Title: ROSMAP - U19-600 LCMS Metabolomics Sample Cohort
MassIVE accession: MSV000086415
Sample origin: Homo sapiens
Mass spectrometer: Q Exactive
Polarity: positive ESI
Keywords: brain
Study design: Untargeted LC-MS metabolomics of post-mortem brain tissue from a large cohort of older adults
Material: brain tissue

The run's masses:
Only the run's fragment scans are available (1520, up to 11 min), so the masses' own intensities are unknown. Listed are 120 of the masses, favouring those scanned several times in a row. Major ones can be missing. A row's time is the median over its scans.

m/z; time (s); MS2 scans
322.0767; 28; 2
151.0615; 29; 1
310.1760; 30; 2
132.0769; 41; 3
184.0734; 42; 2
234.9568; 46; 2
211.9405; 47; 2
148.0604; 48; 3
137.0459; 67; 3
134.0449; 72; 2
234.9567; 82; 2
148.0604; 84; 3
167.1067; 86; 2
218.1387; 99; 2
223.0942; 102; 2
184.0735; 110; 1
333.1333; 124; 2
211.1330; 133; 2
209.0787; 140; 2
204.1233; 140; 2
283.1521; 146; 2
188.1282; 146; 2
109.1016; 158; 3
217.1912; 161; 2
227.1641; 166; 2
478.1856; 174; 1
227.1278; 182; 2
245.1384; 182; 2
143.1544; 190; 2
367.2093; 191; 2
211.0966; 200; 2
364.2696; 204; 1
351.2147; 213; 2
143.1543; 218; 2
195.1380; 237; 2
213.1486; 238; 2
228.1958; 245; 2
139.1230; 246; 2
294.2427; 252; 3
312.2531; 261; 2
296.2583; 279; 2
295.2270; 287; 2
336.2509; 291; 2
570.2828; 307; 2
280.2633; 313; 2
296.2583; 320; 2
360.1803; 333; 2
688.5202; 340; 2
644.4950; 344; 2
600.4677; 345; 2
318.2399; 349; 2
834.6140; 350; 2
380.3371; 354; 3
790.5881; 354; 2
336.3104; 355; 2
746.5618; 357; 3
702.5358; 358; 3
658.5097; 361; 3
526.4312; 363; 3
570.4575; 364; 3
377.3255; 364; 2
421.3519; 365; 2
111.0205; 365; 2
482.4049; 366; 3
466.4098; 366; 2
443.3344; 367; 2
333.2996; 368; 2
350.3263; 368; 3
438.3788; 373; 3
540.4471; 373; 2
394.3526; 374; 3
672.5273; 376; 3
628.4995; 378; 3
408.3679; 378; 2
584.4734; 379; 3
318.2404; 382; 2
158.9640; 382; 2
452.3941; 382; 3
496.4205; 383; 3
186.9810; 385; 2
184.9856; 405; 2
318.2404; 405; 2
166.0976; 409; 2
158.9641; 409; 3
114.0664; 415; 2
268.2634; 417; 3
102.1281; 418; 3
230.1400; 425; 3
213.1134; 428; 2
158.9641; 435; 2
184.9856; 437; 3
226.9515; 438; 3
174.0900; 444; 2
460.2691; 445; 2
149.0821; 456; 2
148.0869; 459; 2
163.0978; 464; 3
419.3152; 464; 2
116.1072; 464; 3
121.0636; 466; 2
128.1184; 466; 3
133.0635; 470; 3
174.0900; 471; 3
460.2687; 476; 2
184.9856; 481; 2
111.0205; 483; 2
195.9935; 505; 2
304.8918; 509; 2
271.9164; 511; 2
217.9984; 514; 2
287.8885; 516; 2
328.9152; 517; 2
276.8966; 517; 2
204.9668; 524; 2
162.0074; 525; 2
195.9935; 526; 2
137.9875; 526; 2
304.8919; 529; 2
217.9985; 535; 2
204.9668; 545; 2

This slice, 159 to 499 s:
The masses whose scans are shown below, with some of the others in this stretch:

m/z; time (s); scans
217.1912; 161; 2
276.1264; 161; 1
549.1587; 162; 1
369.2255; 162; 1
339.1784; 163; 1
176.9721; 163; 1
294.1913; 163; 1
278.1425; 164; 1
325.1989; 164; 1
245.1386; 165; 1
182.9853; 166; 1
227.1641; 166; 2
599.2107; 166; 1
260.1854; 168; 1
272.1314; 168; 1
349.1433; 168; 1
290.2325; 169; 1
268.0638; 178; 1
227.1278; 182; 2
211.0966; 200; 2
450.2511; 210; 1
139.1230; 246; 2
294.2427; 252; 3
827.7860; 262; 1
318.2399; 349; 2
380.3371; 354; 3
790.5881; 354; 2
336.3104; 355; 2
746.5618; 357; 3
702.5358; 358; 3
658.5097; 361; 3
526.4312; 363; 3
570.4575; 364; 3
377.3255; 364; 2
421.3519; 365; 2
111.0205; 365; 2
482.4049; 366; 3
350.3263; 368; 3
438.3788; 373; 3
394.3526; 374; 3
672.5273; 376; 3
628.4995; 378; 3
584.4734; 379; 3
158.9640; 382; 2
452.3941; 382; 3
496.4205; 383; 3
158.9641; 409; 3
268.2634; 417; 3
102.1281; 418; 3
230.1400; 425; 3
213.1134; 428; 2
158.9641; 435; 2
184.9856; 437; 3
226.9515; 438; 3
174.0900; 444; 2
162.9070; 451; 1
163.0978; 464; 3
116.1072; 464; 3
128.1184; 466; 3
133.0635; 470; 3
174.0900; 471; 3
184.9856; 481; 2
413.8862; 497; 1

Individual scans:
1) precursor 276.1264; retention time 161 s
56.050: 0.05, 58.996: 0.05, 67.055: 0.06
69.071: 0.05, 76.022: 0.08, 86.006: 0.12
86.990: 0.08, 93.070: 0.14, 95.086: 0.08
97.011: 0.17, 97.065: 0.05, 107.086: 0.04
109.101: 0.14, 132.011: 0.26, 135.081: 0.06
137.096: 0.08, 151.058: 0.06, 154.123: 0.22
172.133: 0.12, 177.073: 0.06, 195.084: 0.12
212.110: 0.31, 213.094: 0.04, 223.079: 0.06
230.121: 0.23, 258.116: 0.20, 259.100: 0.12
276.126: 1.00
[M+H]+ of C12H21NO4S; best candidate, uncertain: 2-(7-carboxyheptyl)-1,3-thiazolidine-4-carboxylic acid, O=C(O)CCCCCCCC1NC(C(=O)O)CS1. Confidence 0.68.
Assigned peaks:
56.050: C3H6N+
58.996: C2H3S+
67.055: C5H7+
69.071: C5H9+
76.022: C2H6NS+
86.006: C3H4NS+
86.990: C3H3OS+
93.070: C7H9+
95.086: C7H11+
97.011: C5H5S+
97.065: C6H9O+
107.086: C8H11+
109.101: C8H13+
132.011: C4H6NO2S+
135.081: C9H11O+
137.096: C9H13O+
151.058: C9H11S+
154.123: C9H16NO+
172.133: C9H18NO2+
177.073: C11H13S+
195.084: C11H15OS+
212.110: C11H18NOS+
213.094: C11H17O2S+
223.079: C12H15O2S+
230.121: C11H20NO2S+
258.116: C12H20NO3S+
259.100: C12H19O4S+
276.126: C12H22NO4S+ (precursor)
Candidates for C12H21NO4S [M+H]+, with the chance of each:
2-(7-carboxyheptyl)-1,3-thiazolidine-4-carboxylic acid, O=C(O)CCCCCCCC1NC(C(=O)O)CS1: 68%
other: 32%

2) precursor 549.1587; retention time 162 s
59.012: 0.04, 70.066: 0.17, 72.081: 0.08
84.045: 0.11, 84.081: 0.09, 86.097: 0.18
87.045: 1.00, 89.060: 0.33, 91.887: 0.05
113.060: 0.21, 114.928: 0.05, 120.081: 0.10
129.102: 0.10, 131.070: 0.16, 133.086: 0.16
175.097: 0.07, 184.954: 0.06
Fragments with one fitting formula: 133.086 C6H13O3+, 131.070 C6H11O3+, 129.102 C6H13N2O+, 120.081 C8H10N+, 113.060 C6H9O2+, 89.060 C4H9O2+, 87.045 C4H7O2+, 86.097 C5H12N+, 84.081 C5H10N+, 84.045 C4H6NO+, 70.066 C4H8N+. Possible markers: 133.086 (polyethylene glycol unit), 89.060 (polyethylene glycol unit), 86.097 (leucine or isoleucine immonium). Formula candidates: C23H29N6O6S2+, score 0.09. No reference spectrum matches.

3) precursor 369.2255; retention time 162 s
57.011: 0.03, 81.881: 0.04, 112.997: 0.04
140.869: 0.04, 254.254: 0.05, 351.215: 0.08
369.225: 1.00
Best ion formula, uncertain: C18H34NaO6+. This scan alone may not settle the call.

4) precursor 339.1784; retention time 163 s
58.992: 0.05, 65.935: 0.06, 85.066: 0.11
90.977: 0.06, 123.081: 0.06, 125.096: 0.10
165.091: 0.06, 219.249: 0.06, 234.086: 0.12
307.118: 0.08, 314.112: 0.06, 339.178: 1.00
Best ion formula, uncertain: C16H28NaO6+. Another ion of the same compound would help confirm this. Confidence 0.52.
Assigned peaks:
85.066: C5H9O+
123.081: C8H11O+
125.096: C8H13O+
165.091: C10H13O2+
339.178: C16H28NaO6+ (precursor)

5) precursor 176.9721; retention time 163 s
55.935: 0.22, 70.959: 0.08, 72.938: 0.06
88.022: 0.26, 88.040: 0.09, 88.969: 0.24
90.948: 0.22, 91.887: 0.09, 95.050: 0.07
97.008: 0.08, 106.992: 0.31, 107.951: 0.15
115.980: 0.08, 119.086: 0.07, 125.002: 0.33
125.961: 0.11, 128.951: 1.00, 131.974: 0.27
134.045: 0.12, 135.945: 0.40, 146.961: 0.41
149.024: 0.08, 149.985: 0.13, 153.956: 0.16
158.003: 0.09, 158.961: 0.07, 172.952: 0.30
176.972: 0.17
Likely inorganic or metal-containing ion. Confidence 0.80.

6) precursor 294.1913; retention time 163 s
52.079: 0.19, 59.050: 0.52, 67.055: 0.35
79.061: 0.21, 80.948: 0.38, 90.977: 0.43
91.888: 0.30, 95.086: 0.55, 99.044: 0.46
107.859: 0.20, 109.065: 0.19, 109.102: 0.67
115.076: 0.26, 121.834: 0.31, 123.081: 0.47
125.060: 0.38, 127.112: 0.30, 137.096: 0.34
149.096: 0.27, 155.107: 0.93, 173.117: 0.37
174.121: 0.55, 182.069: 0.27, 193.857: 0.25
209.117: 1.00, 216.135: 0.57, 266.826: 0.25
Best ion formula, uncertain: C13H28NO6+. This scan alone may not settle the call. Confidence 0.77.
Assigned peaks:
59.050: C3H7O+
67.055: C5H7+
95.086: C7H11+
99.044: C5H7O2+
109.065: C7H9O+
109.102: C8H13+
115.076: C6H11O2+
123.081: C8H11O+
125.060: C7H9O2+
127.112: C8H15O+
137.096: C9H13O+
149.096: C10H13O+
155.107: C9H15O2+
173.117: C9H17O3+
209.117: C12H17O3+

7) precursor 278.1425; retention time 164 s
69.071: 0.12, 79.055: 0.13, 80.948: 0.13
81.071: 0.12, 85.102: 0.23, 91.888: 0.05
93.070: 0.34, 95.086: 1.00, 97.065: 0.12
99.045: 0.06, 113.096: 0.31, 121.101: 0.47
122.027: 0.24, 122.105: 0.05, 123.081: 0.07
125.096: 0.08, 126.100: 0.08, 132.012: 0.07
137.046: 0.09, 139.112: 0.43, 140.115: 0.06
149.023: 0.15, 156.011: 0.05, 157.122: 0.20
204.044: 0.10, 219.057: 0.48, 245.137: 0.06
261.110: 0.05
Likely formula C12H23NO4S ([M+H]+, ion C12H24NO4S+). Confidence 0.72.
Assigned peaks:
69.071: C5H9+
79.055: C6H7+
81.071: C6H9+
85.102: C6H13+
93.070: C7H9+
95.086: C7H11+
97.065: C6H9O+
99.045: C5H7O2+
113.096: C7H13O+
121.101: C9H13+
122.027: C3H8NO2S+
123.081: C8H11O+
125.096: C8H13O+
132.012: C4H6NO2S+
139.112: C9H15O+
157.122: C9H17O2+
Candidates for C12H23NO4S [M+H]+, with the chance of each:
S-(4-hydroxynonanal-3-yl)-cysteine, CCCCCC(O)C(CC=O)SCC(N)C(=O)O: 8%
CCCCCCC(O)CC(=O)NC(CS)C(=O)O (in silico): 3%
other: 89%

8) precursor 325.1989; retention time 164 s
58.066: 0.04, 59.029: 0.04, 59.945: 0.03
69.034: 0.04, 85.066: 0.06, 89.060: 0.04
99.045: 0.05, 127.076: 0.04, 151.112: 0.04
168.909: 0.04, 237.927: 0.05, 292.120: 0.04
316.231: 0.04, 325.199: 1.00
Best ion formula, uncertain: C16H30NaO5+. Another ion of the same compound would help confirm this.

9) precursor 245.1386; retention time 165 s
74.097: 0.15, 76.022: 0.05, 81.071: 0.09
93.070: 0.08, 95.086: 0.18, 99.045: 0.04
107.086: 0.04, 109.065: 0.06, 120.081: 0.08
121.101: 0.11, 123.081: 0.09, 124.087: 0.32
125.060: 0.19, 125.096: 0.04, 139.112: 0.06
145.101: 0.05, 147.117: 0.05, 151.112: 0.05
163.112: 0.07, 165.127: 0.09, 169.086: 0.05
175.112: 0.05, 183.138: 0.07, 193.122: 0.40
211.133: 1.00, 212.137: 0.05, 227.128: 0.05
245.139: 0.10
Likely formula C12H20O5 ([M+H]+, ion C12H21O5+).

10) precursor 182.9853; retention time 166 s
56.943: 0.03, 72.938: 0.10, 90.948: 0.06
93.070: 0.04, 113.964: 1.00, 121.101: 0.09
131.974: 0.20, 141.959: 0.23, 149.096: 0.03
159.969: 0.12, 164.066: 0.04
Likely inorganic or metal-containing ion. Confidence 0.80.

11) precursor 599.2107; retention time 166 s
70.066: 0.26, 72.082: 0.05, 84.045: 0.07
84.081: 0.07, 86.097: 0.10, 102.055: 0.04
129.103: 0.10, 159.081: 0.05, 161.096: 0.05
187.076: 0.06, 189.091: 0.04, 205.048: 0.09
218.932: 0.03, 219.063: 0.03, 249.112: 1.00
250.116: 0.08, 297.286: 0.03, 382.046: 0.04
Fragments with one fitting formula: 129.103 C6H13N2O+, 84.045 C4H6NO+. No formula scored well. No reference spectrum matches.

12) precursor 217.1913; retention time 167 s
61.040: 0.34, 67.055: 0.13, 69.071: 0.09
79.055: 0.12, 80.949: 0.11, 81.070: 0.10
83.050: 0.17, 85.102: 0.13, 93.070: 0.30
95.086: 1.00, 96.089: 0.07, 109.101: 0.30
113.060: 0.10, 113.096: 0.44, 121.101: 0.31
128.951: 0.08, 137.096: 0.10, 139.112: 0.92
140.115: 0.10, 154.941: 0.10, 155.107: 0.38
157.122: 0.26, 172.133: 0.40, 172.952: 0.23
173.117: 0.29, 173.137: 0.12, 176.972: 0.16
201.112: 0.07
Best ion formula, uncertain: C11H25N2O2+. Another ion of the same compound would help confirm this. Confidence 0.58.
Assigned peaks:
67.055: C5H7+
69.071: C5H9+
79.055: C6H7+
81.070: C6H9+
83.050: C5H7O+
85.102: C6H13+
93.070: C7H9+
95.086: C7H11+
109.101: C8H13+
113.060: C6H9O2+
113.096: C7H13O+
121.101: C9H13+
139.112: C9H15O+
157.122: C9H17O2+
172.133: C9H18NO2+

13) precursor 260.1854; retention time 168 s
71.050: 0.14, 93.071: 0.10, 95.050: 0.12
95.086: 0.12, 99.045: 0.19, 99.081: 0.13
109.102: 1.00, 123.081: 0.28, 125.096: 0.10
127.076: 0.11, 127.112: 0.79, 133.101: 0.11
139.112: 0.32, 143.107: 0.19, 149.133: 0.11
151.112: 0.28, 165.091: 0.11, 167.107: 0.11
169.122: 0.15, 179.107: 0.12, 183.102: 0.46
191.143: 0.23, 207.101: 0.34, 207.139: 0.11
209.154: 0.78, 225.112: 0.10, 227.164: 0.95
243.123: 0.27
Likely formula C13H22O4 ([M+NH4]+, ion C13H26NO4+). Confidence 0.81.
Assigned peaks:
71.050: C4H7O+
93.071: C7H9+
95.050: C6H7O+
95.086: C7H11+
99.045: C5H7O2+
99.081: C6H11O+
109.102: C8H13+
123.081: C8H11O+
125.096: C8H13O+
127.076: C7H11O2+
127.112: C8H15O+
133.101: C10H13+
139.112: C9H15O+
143.107: C8H15O2+
149.133: C11H17+
151.112: C10H15O+
165.091: C10H13O2+
167.107: C10H15O2+
169.122: C10H17O2+
179.107: C11H15O2+
183.102: C10H15O3+
207.139: C13H19O2+

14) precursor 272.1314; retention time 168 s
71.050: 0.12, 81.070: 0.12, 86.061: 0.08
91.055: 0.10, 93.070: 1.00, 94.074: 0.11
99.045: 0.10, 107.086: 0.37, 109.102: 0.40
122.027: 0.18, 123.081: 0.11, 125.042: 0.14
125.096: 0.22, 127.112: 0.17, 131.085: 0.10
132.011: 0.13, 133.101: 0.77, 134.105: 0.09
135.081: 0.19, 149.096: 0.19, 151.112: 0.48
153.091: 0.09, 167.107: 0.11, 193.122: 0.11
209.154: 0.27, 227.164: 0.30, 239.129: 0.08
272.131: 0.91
Likely formula C13H21NO3S ([M+H]+, ion C13H22NO3S+). Confidence 0.73.
Assigned peaks:
71.050: C4H7O+
81.070: C6H9+
86.061: C4H8NO+
91.055: C7H7+
93.070: C7H9+
99.045: C5H7O2+
107.086: C8H11+
109.102: C8H13+
122.027: C3H8NO2S+
123.081: C8H11O+
125.042: C7H9S+
125.096: C8H13O+
127.112: C8H15O+
131.085: C10H11+
132.011: C4H6NO2S+
133.101: C10H13+
135.081: C9H11O+
149.096: C10H13O+
151.112: C10H15O+
153.091: C9H13O2+
167.107: C10H15O2+
193.122: C12H17O2+
209.154: C13H21O2+
272.131: C13H22NO3S+ (precursor)

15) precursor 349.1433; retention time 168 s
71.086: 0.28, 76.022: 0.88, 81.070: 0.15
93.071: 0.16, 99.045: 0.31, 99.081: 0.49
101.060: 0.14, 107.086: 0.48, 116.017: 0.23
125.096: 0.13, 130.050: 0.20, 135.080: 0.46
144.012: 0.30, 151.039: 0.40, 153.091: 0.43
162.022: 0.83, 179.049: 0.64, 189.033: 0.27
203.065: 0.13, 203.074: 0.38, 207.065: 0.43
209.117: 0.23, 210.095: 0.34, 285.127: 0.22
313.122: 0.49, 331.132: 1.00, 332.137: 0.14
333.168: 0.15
Likely formula C14H24N2O6S ([M+H]+, ion C14H25N2O6S+). Confidence 0.87. Class: Carboxylic acids and derivatives.
Assigned peaks:
71.086: C5H11+
76.022: C2H6NS+
81.070: C6H9+
93.071: C7H9+
99.045: C5H7O2+
99.081: C6H11O+
101.060: C5H9O2+
107.086: C8H11+
116.017: C4H6NOS+
125.096: C8H13O+
130.050: C5H8NO3+
135.080: C9H11O+
144.012: C5H6NO2S+
151.039: C8H7O3+
153.091: C9H13O2+
162.022: C5H8NO3S+
189.033: C6H9N2O3S+
203.074: C9H15O3S+
207.065: C11H11O4+
209.117: C12H17O3+
210.095: C11H16NOS+
285.127: C13H21N2O3S+
313.122: C14H21N2O4S+
331.132: C14H23N2O5S+
Candidates for C14H24N2O6S [M+H]+, with the chance of each:
CCCCCC(=O)C(CC(=O)O)SCC(N)C(=O)NCC(=O)O (in silico): 10%
other: 90%

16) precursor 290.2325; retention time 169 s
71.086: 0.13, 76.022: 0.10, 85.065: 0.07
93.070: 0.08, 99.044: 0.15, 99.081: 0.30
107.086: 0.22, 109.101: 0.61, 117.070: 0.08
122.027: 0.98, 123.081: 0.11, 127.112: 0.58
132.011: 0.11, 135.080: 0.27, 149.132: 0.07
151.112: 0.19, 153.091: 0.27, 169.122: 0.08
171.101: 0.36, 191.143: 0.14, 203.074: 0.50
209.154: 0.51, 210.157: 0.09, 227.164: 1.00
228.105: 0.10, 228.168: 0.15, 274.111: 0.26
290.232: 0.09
Likely formula C15H28O4 ([M+NH4]+, ion C15H32NO4+). Confidence 0.83.
Assigned peaks:
71.086: C5H11+
85.065: C5H9O+
93.070: C7H9+
99.044: C5H7O2+
99.081: C6H11O+
107.086: C8H11+
109.101: C8H13+
117.070: C9H9+
123.081: C8H11O+
127.112: C8H15O+
135.080: C9H11O+
149.132: C11H17+
151.112: C10H15O+
153.091: C9H13O2+
191.143: C13H19O+
209.154: C13H21O2+
227.164: C13H23O3+
290.232: C15H32NO4+ (precursor)

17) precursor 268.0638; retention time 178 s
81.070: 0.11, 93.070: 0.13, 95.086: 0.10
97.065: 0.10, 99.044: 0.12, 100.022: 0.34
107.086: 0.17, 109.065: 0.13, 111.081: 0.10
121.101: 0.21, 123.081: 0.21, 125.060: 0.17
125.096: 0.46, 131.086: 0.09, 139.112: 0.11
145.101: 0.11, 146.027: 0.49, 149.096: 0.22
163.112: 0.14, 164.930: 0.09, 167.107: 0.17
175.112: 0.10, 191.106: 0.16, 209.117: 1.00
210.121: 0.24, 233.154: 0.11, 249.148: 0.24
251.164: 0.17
Fragments with one fitting formula: 145.101 C11H13+, 131.086 C10H11+, 125.096 C8H13O+, 125.060 C7H9O2+, 123.081 C8H11O+, 121.101 C9H13+, 111.081 C7H11O+, 109.065 C7H9O+, 107.086 C8H11+, 99.044 C5H7O2+, 97.065 C6H9O+, 95.086 C7H11+, 93.070 C7H9+, 81.070 C6H9+. No formula scored well. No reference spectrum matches.

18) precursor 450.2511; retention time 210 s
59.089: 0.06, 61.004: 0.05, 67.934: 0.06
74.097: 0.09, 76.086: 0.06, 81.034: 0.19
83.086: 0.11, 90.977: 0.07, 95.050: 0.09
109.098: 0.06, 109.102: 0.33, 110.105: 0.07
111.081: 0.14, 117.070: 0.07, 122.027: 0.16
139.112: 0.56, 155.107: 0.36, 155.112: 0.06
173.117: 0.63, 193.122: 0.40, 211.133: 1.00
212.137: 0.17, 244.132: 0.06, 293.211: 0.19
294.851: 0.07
Fragments with one fitting formula: 173.117 C9H17O3+, 155.107 C9H15O2+, 139.112 C9H15O+, 117.070 C9H9+, 111.081 C7H11O+, 109.102 C8H13+, 95.050 C6H7O+, 83.086 C6H11+, 81.034 C5H5O+, 74.097 C4H12N+. No formula scored well. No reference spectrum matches.

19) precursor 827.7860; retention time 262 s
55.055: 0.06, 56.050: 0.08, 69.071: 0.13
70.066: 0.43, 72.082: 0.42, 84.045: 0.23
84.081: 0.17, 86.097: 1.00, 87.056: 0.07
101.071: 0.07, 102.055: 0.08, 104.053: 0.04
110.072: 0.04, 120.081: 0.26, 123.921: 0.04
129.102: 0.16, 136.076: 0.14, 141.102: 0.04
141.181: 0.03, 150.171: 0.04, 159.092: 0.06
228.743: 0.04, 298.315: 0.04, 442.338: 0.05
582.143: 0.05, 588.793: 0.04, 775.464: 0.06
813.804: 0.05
Fragments with one fitting formula: 159.092 C10H11N2+, 136.076 C8H10NO+, 129.102 C6H13N2O+, 120.081 C8H10N+, 102.055 C4H8NO2+, 101.071 C4H9N2O+, 87.056 C3H7N2O+, 86.097 C5H12N+, 84.081 C5H10N+, 84.045 C4H6NO+. Possible markers: 120.081 (phenylalanine immonium), 86.097 (leucine or isoleucine immonium), 84.081 (lysine or pipecolate immonium). No formula scored well. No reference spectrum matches.

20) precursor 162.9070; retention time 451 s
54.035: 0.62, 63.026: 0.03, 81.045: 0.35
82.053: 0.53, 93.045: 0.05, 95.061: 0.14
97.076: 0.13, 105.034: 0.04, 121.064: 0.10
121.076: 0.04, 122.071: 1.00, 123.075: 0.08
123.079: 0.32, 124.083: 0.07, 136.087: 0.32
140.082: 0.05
No formula scored well. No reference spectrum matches.

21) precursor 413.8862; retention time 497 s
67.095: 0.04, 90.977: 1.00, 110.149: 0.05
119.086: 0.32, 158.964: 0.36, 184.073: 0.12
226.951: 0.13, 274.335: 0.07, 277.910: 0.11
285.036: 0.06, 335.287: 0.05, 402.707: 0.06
Likely inorganic or metal-containing ion. Confidence 0.80.

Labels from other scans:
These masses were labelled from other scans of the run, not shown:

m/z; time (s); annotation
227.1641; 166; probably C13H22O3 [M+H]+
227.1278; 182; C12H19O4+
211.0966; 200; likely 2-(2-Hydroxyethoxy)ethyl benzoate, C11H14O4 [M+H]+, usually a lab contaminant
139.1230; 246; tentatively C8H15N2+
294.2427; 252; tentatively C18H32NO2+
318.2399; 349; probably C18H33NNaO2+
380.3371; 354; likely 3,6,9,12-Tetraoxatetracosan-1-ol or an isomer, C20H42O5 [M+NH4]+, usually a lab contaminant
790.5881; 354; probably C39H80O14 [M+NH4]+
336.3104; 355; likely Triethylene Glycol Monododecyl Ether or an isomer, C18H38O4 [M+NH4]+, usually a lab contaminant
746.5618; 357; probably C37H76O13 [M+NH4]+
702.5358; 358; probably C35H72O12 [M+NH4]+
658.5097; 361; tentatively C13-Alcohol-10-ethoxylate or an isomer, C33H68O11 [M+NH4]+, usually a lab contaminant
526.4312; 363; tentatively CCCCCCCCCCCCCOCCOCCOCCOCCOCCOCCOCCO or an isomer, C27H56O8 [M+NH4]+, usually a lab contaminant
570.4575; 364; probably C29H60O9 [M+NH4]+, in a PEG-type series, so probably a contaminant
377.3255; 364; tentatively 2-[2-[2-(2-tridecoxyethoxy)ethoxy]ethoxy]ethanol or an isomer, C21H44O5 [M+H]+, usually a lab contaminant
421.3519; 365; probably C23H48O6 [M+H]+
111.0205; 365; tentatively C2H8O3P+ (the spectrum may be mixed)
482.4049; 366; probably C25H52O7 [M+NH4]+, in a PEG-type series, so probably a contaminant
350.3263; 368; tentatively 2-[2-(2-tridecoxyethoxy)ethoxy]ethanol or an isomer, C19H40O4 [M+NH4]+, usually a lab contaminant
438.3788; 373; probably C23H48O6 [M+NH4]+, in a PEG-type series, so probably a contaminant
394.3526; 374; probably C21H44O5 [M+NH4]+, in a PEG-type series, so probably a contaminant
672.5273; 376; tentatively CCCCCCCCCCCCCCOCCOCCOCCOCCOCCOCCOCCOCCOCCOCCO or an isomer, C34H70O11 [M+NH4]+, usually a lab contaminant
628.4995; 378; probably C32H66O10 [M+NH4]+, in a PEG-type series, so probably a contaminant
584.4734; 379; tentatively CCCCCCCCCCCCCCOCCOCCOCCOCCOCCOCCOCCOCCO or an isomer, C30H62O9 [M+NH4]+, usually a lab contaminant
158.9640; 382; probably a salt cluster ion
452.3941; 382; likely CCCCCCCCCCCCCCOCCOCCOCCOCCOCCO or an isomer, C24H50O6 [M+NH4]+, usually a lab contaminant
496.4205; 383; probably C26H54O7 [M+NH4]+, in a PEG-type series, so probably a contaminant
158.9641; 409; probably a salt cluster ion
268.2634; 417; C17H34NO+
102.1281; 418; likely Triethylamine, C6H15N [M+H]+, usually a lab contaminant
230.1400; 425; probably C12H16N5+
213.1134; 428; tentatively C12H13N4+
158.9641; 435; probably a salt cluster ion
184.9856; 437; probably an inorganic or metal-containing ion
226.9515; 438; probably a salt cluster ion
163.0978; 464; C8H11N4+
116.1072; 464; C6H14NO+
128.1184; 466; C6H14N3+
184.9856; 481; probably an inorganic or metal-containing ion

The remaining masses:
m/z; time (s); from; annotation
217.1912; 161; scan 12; tentatively C11H25N2O2+
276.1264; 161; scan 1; tentatively 2-(7-carboxyheptyl)-1,3-thiazolidine-4-carboxylic acid, C12H21NO4S [M+H]+
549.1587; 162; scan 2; unlabelled
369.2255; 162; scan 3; tentatively C18H34NaO6+
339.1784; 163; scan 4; tentatively C16H28NaO6+
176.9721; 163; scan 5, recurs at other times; probably an inorganic or metal-containing ion (perhaps background, or a peak's tail)
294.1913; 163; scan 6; tentatively C13H28NO6+
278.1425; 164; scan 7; probably C12H23NO4S [M+H]+
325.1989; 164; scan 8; tentatively C16H30NaO5+
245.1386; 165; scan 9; probably C12H20O5 [M+H]+
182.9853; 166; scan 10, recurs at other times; probably an inorganic or metal-containing ion (perhaps background, or a peak's tail)
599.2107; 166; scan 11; unlabelled
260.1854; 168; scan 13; probably C13H22O4 [M+NH4]+
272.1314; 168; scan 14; probably C13H21NO3S [M+H]+
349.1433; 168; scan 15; probably C14H24N2O6S [M+H]+
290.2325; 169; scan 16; probably C15H28O4 [M+NH4]+
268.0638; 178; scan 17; unlabelled
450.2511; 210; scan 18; unlabelled
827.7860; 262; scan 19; unlabelled
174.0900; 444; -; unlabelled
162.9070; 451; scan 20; unlabelled
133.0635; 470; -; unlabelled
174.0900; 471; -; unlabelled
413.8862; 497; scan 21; probably an inorganic or metal-containing ion